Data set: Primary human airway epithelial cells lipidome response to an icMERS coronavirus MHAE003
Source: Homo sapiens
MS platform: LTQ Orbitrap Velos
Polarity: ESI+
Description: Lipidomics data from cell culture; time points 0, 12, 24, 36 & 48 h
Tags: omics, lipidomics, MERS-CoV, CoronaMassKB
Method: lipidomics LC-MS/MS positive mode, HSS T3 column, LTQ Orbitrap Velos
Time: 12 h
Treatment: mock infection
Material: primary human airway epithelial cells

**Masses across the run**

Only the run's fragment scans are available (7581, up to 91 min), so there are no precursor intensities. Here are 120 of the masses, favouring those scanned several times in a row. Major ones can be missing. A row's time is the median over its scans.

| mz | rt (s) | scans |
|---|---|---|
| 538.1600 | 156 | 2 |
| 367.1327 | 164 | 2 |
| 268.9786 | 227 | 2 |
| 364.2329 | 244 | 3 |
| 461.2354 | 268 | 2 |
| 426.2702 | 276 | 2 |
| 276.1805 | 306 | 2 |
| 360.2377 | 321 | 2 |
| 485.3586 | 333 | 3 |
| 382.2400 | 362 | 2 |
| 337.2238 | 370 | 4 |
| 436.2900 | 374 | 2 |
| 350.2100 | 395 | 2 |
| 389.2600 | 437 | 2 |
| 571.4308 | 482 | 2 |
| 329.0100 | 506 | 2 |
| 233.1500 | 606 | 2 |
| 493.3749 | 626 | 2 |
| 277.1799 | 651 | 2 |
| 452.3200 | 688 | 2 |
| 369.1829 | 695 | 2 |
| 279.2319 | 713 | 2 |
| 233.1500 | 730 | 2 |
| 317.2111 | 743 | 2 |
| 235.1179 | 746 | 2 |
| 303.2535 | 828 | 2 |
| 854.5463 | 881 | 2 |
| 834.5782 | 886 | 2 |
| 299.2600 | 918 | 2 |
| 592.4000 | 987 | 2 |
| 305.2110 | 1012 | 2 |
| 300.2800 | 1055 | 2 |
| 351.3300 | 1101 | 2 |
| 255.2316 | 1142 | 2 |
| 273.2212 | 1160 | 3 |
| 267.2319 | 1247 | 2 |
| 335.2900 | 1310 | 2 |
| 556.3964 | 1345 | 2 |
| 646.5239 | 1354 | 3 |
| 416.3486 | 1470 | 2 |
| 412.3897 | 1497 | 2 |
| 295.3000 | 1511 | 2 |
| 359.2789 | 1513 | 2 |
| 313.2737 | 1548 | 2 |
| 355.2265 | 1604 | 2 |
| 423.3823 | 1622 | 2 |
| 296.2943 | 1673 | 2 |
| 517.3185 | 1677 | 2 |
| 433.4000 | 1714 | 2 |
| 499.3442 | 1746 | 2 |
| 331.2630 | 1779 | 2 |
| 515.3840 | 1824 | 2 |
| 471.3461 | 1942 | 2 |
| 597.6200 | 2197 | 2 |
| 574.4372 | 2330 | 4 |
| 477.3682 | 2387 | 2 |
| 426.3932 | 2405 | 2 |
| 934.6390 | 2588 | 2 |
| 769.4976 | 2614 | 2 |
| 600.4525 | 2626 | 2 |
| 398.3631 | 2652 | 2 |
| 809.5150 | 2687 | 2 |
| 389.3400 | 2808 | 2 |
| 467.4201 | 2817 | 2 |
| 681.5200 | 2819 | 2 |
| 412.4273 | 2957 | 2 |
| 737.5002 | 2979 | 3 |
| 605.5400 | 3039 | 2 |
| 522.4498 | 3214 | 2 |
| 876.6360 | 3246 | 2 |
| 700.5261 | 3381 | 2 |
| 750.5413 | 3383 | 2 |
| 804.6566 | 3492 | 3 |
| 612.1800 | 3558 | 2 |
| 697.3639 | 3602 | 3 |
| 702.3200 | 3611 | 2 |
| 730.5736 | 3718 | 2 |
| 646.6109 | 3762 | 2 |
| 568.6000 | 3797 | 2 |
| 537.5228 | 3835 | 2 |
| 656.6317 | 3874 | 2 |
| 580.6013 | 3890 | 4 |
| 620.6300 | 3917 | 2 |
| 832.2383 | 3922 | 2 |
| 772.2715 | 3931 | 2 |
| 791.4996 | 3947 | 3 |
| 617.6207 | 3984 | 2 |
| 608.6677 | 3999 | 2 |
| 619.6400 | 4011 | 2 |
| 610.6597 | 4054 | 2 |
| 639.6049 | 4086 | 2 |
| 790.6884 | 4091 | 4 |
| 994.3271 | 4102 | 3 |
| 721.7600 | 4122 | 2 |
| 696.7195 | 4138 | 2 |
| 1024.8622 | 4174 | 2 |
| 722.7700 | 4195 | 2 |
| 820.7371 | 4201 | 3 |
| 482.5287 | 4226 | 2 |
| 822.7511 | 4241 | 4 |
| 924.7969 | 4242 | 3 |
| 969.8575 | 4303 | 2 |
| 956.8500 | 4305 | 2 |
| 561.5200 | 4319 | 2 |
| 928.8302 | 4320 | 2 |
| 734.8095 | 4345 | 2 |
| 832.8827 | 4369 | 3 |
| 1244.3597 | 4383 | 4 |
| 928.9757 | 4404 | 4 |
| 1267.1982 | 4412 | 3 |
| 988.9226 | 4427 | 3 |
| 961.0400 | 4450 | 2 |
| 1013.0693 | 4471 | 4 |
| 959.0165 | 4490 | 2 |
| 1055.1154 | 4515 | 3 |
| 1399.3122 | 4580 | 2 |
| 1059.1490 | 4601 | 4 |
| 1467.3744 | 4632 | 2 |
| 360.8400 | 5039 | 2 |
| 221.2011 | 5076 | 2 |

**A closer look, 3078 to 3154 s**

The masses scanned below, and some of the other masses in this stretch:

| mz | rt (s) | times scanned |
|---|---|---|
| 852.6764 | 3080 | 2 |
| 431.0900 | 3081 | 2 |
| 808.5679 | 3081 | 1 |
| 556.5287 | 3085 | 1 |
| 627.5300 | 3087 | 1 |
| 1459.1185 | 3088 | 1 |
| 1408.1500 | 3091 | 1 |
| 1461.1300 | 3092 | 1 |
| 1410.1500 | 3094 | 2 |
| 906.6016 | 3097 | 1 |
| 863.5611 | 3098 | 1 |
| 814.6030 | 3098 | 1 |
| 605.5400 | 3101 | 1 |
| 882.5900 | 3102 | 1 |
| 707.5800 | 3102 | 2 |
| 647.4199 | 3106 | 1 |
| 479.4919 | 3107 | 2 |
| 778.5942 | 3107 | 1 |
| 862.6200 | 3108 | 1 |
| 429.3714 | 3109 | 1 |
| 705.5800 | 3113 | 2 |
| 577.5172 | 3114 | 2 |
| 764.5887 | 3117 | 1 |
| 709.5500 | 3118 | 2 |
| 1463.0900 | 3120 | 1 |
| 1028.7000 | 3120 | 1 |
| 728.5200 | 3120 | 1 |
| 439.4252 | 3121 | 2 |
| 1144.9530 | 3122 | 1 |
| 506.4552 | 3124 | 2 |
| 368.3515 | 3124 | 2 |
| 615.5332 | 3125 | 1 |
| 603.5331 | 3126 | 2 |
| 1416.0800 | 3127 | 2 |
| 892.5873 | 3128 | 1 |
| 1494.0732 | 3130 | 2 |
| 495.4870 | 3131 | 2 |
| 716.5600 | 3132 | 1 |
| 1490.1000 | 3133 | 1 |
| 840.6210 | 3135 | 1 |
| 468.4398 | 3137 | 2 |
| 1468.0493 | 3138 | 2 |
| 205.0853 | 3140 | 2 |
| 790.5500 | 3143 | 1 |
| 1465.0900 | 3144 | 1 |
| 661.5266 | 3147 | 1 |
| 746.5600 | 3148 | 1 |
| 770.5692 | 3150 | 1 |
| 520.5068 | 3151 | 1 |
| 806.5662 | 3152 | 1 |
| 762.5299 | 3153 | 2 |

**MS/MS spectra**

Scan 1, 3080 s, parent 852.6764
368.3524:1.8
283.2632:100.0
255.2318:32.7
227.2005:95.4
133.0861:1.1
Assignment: Likely formula C46H90O12 ([M+NH4]+, ion C46H94NO12+). Class: Glycerolipids.
Ranked candidates for C46H90O12 [M+NH4]+:
CCCCCCCCCCCCCCCC(=O)OCCOCCOCCOCCOCCOCCOCCOCCOCCOC(=O)CCCCCCCCCCC: 48%
CCCCCCCCCCCCCC(=O)OCCOCCOCCOCCOCCOCCOCCOCCOCCOC(=O)CCCCCCCCCCCCC (in silico): 6%
not listed: 46%
Peak assignments:
m/z 227.2005 C14H27O2+
m/z 255.2318 C16H31O2+
m/z 283.2632 C18H35O2+

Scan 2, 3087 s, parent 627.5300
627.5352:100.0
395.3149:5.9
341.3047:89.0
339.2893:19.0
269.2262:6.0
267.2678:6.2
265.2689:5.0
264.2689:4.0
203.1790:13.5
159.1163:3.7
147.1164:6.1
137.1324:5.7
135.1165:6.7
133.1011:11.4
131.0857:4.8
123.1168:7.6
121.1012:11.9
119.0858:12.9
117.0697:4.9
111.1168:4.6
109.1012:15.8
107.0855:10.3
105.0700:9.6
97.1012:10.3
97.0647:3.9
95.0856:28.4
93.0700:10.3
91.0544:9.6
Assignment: Likely formula C41H72O5 ([M+H-H2O]+, ion C41H71O4+).
Peak assignments:
m/z 91.0544 C7H7+
m/z 93.0700 C7H9+
m/z 95.0856 C7H11+
m/z 97.0647 C6H9O+
m/z 97.1012 C7H13+
m/z 105.0700 C8H9+
m/z 107.0855 C8H11+
m/z 109.1012 C8H13+
m/z 111.1168 C8H15+
m/z 117.0697 C9H9+
m/z 119.0858 C9H11+
m/z 121.1012 C9H13+
m/z 123.1168 C9H15+
m/z 131.0857 C10H11+
m/z 133.1011 C10H13+
m/z 135.1165 C10H15+
m/z 137.1324 C10H17+
m/z 147.1164 C11H15+
m/z 159.1163 C12H15+
m/z 203.1790 C15H23+
m/z 267.2678 C18H35O+
m/z 269.2262 C20H29+
m/z 339.2893 C21H39O3+
m/z 341.3047 C21H41O3+
m/z 395.3149 C24H43O4+
m/z 627.5352 C41H71O4+ (precursor)

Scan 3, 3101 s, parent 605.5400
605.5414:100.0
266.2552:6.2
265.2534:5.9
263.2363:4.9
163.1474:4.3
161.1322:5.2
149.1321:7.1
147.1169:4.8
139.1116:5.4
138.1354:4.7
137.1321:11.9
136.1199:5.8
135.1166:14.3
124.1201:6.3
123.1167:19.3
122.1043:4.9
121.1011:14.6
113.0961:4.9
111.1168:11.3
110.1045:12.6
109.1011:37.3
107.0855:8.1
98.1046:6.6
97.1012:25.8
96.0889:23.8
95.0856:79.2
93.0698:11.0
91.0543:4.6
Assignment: Candidate ion formulas, none certain: C39H74O2P+ 0.78; C41H69N2O+ 0.17. The first would be C39H73O2P as [M+H]+. Small ions: 161.1322 C12H17+, 149.1321 C11H17+, 147.1169 C11H15+, 137.1321 C10H17+, 135.1166 C10H15+, 123.1167 C9H15+, 121.1011 C9H13+, 111.1168 C8H15+, 109.1011 C8H13+, 107.0855 C8H11+, 97.1012 C7H13+, 95.0856 C7H11+, 93.0698 C7H9+, 91.0543 C7H7+.

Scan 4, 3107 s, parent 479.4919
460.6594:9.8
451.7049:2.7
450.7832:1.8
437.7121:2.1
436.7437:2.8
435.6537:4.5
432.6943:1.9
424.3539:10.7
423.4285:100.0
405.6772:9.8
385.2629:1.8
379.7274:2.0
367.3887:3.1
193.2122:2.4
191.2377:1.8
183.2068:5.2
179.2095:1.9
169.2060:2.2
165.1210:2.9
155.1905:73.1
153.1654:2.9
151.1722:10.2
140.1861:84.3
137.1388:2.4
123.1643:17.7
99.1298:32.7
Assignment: Ion formula C31H63N2O+; adduct and structure open. A better scan would help confirm this.

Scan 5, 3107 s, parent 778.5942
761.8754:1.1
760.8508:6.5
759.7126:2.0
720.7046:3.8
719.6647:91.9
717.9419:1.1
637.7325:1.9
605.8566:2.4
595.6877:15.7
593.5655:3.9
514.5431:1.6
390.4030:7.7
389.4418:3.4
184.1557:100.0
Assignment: Best ion formula, uncertain: C42H85NO9P+. A better scan would help confirm this. Much of the strong signal is not assigned to this ion.

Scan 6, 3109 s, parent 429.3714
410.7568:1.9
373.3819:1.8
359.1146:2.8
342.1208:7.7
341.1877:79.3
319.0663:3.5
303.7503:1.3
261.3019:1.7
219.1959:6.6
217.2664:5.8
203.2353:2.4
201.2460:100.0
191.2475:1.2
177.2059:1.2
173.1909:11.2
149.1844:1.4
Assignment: Likely siloxane background ion. A better scan would help confirm this.

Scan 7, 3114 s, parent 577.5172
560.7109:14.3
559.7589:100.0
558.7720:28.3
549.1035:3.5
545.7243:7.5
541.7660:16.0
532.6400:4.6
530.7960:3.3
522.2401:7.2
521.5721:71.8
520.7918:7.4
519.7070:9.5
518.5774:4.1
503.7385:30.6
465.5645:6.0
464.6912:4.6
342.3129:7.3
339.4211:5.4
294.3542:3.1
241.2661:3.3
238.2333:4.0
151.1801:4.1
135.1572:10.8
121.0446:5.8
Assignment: Ion formula C37H69O4+; adduct and structure open. A better scan would help confirm this.

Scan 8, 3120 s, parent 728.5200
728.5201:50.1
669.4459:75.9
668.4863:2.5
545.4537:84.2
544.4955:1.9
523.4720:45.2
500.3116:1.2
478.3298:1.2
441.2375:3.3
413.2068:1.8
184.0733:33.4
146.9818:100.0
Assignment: Likely formula C38H76NO8P ([M+Na]+, ion C38H76NNaO8P+).
Peak assignments:
m/z 146.9818 C2H5NaO4P+
m/z 669.4459 C35H67NaO8P+ loss of C3H9N
m/z 728.5201 C38H76NNaO8P+ (precursor)

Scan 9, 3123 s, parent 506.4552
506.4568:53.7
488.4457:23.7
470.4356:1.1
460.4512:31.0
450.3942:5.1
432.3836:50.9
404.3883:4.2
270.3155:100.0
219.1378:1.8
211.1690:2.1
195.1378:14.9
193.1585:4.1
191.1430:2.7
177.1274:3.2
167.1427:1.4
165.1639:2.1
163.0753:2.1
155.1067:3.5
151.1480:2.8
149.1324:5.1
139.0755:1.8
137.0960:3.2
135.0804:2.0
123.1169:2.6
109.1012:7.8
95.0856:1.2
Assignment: Likely formula C32H59NO3 ([M+H]+, ion C32H60NO3+).
Peak assignments:
m/z 109.1012 C8H13+
m/z 149.1324 C11H17+
m/z 193.1585 C13H21O+
m/z 195.1378 C12H19O2+
m/z 270.3155 C18H40N+
m/z 404.3883 C27H50NO+
m/z 432.3836 C28H50NO2+ loss of C4H10O
m/z 450.3942 C28H52NO3+ loss of C4H8
m/z 460.4512 C31H58NO+ loss of CH2O2
m/z 488.4457 C32H58NO2+ loss of H2O
m/z 506.4568 C32H60NO3+ (precursor)

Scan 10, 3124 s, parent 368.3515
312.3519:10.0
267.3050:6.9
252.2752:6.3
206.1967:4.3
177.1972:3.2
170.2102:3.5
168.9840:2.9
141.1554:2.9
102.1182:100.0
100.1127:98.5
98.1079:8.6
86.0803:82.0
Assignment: Best ion formula, uncertain: C23H46NO2+. Much of the strong signal is not assigned to this ion.

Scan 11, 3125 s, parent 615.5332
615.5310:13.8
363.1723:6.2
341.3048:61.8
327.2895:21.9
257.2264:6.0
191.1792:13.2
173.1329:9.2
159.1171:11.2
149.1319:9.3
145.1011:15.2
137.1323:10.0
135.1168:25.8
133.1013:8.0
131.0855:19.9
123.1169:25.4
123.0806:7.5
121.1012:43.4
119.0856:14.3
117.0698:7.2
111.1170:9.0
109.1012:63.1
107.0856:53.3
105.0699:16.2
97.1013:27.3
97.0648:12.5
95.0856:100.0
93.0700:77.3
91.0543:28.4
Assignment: Best ion formula, uncertain: C40H71O4+. Class: Glycerolipids.
Peak assignments:
m/z 91.0543 C7H7+
m/z 93.0700 C7H9+
m/z 95.0856 C7H11+
m/z 97.0648 C6H9O+
m/z 97.1013 C7H13+
m/z 105.0699 C8H9+
m/z 107.0856 C8H11+
m/z 109.1012 C8H13+
m/z 111.1170 C8H15+
m/z 117.0698 C9H9+
m/z 119.0856 C9H11+
m/z 121.1012 C9H13+
m/z 123.0806 C8H11O+
m/z 123.1169 C9H15+
m/z 131.0855 C10H11+
m/z 133.1013 C10H13+
m/z 135.1168 C10H15+
m/z 137.1323 C10H17+
m/z 145.1011 C11H13+
m/z 149.1319 C11H17+
m/z 159.1171 C12H15+
m/z 173.1329 C13H17+
m/z 191.1792 C14H23+
m/z 257.2264 C19H29+
m/z 327.2895 C20H39O3+
m/z 341.3048 C21H41O3+
m/z 615.5310 C40H71O4+ (precursor)

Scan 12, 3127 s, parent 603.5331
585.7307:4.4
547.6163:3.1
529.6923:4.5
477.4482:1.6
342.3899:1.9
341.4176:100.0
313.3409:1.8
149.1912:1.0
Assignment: Best ion formula, uncertain: C39H71O4+. A better scan would help confirm this. Much of the strong signal is not assigned to this ion.

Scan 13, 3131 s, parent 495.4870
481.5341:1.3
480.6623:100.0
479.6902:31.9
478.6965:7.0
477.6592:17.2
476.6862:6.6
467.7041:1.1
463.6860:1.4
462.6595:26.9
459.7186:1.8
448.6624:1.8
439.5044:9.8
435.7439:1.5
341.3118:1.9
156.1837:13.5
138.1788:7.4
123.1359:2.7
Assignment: Ion formula C31H63N2O2+; adduct and structure open. A better scan would help confirm this. Much of the strong signal is not assigned to this ion.

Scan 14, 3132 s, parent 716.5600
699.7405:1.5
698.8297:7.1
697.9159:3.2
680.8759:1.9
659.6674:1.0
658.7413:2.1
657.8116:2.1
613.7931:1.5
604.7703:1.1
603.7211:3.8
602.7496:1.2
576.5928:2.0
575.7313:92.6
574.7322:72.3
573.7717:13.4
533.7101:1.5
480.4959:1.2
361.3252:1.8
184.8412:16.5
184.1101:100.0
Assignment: Best ion formula, uncertain: C40H79NO7P+. A better scan would help confirm this. Much of the strong signal is not assigned to this ion.

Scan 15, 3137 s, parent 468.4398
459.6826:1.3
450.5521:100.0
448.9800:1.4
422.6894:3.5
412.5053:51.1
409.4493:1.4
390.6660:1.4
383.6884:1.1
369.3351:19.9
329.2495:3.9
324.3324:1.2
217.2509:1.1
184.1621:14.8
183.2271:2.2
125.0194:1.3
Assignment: Ion formula C29H58NO3+; adduct and structure open. A better scan would help confirm this. Much of the strong signal is not assigned to this ion.

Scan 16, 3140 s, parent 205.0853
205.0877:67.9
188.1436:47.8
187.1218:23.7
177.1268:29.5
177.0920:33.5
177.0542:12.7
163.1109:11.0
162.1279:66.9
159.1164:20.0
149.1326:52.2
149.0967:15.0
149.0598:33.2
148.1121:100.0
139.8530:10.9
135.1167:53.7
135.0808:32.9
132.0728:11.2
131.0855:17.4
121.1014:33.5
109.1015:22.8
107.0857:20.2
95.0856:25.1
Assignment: Best ion formula, uncertain: C12H13O3+. This spectrum alone may not be enough to confirm it.

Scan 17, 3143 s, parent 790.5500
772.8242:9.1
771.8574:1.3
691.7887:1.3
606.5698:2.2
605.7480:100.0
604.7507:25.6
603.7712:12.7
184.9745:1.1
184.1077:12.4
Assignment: Best ion formula, uncertain: C42H79NO10P+. The selected precursor is its M+2 isotope peak.

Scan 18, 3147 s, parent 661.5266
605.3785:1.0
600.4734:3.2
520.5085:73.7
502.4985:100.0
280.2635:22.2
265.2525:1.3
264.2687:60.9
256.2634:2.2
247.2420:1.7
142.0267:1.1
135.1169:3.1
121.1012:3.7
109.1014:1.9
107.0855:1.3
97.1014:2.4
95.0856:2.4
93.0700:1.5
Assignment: Likely the lipid PE-Cer 34:1;O2 (C36H73N2O6P, [M+H]+).
Peak assignments:
m/z 264.2687 C18H34N+
m/z 280.2635 C18H34NO+
m/z 502.4985 C34H64NO+
m/z 520.5085 C34H66NO2+

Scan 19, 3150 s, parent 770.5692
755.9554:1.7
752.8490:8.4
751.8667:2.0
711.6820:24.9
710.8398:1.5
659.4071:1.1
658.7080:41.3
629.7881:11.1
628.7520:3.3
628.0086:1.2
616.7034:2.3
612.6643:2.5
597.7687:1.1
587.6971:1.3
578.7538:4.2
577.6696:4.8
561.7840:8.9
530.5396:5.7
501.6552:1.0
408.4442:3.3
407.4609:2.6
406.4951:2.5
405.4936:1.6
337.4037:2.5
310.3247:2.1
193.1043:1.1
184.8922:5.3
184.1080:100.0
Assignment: Best ion formula, uncertain: C43H81NO8P+.

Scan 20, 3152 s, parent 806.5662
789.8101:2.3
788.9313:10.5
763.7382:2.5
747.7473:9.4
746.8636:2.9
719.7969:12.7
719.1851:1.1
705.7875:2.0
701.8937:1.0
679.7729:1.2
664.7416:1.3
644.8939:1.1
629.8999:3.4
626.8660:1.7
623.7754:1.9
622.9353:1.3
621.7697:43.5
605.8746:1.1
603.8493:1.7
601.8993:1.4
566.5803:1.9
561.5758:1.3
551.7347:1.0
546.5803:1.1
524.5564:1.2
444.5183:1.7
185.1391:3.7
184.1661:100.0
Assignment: Best ion formula, uncertain: C46H81NO8P+. A better scan would help confirm this. Much of the strong signal is not assigned to this ion.

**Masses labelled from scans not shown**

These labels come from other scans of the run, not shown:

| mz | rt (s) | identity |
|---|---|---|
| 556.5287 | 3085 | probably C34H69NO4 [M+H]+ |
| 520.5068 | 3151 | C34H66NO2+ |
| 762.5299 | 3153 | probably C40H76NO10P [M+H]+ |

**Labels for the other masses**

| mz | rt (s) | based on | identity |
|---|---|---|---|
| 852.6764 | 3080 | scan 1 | probably C46H90O12 [M+NH4]+ |
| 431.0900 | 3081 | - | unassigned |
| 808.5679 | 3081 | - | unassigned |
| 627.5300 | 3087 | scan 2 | probably C41H72O5 [M+H-H2O]+ |
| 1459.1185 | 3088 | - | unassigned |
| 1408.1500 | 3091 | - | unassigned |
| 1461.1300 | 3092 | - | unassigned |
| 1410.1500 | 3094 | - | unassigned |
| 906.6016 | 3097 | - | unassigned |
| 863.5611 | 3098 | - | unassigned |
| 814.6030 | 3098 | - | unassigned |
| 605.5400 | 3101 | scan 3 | unassigned |
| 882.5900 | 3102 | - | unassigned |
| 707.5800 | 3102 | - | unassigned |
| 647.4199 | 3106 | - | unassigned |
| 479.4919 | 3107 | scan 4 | probably C31H63N2O+ |
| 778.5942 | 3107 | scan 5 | tentatively C42H85NO9P+ (the spectrum may be mixed) |
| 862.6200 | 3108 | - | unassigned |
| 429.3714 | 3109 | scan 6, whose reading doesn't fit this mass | unassigned |
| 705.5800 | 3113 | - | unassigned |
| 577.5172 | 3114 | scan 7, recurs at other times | probably C37H69O4+ (perhaps background, or a peak's tail) |
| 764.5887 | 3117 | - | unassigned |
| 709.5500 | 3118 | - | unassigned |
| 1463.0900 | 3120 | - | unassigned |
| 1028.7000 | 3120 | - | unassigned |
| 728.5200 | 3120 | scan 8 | probably C38H76NO8P [M+Na]+ |
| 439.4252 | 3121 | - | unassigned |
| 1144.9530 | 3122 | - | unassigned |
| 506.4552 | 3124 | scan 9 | probably C32H59NO3 [M+H]+ |
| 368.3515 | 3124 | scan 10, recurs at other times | tentatively C23H46NO2+ (the spectrum may be mixed) (perhaps background, or a peak's tail) |
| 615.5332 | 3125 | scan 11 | tentatively C40H71O4+ |
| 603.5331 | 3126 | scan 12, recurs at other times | tentatively C39H71O4+ (the spectrum may be mixed) (perhaps background, or a peak's tail) |
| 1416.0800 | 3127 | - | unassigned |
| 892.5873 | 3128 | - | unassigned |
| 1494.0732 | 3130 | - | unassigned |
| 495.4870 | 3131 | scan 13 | probably C31H63N2O2+ (the spectrum may be mixed) |
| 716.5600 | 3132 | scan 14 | tentatively C40H79NO7P+ (the spectrum may be mixed) |
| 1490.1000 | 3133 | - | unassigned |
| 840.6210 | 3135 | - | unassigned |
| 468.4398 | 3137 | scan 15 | probably C29H58NO3+ (the spectrum may be mixed) |
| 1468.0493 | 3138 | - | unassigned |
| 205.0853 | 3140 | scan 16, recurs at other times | tentatively C12H13O3+ (perhaps background, or a peak's tail) |
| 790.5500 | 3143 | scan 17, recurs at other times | perhaps an isotope peak of C42H79NO10P+ (perhaps background, or a peak's tail) |
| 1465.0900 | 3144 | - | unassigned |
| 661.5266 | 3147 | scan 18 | likely PE-Cer 34:1;O2, C36H73N2O6P [M+H]+ |
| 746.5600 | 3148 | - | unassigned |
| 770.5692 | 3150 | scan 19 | tentatively C43H81NO8P+ |
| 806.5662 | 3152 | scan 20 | tentatively C46H81NO8P+ (the spectrum may be mixed) |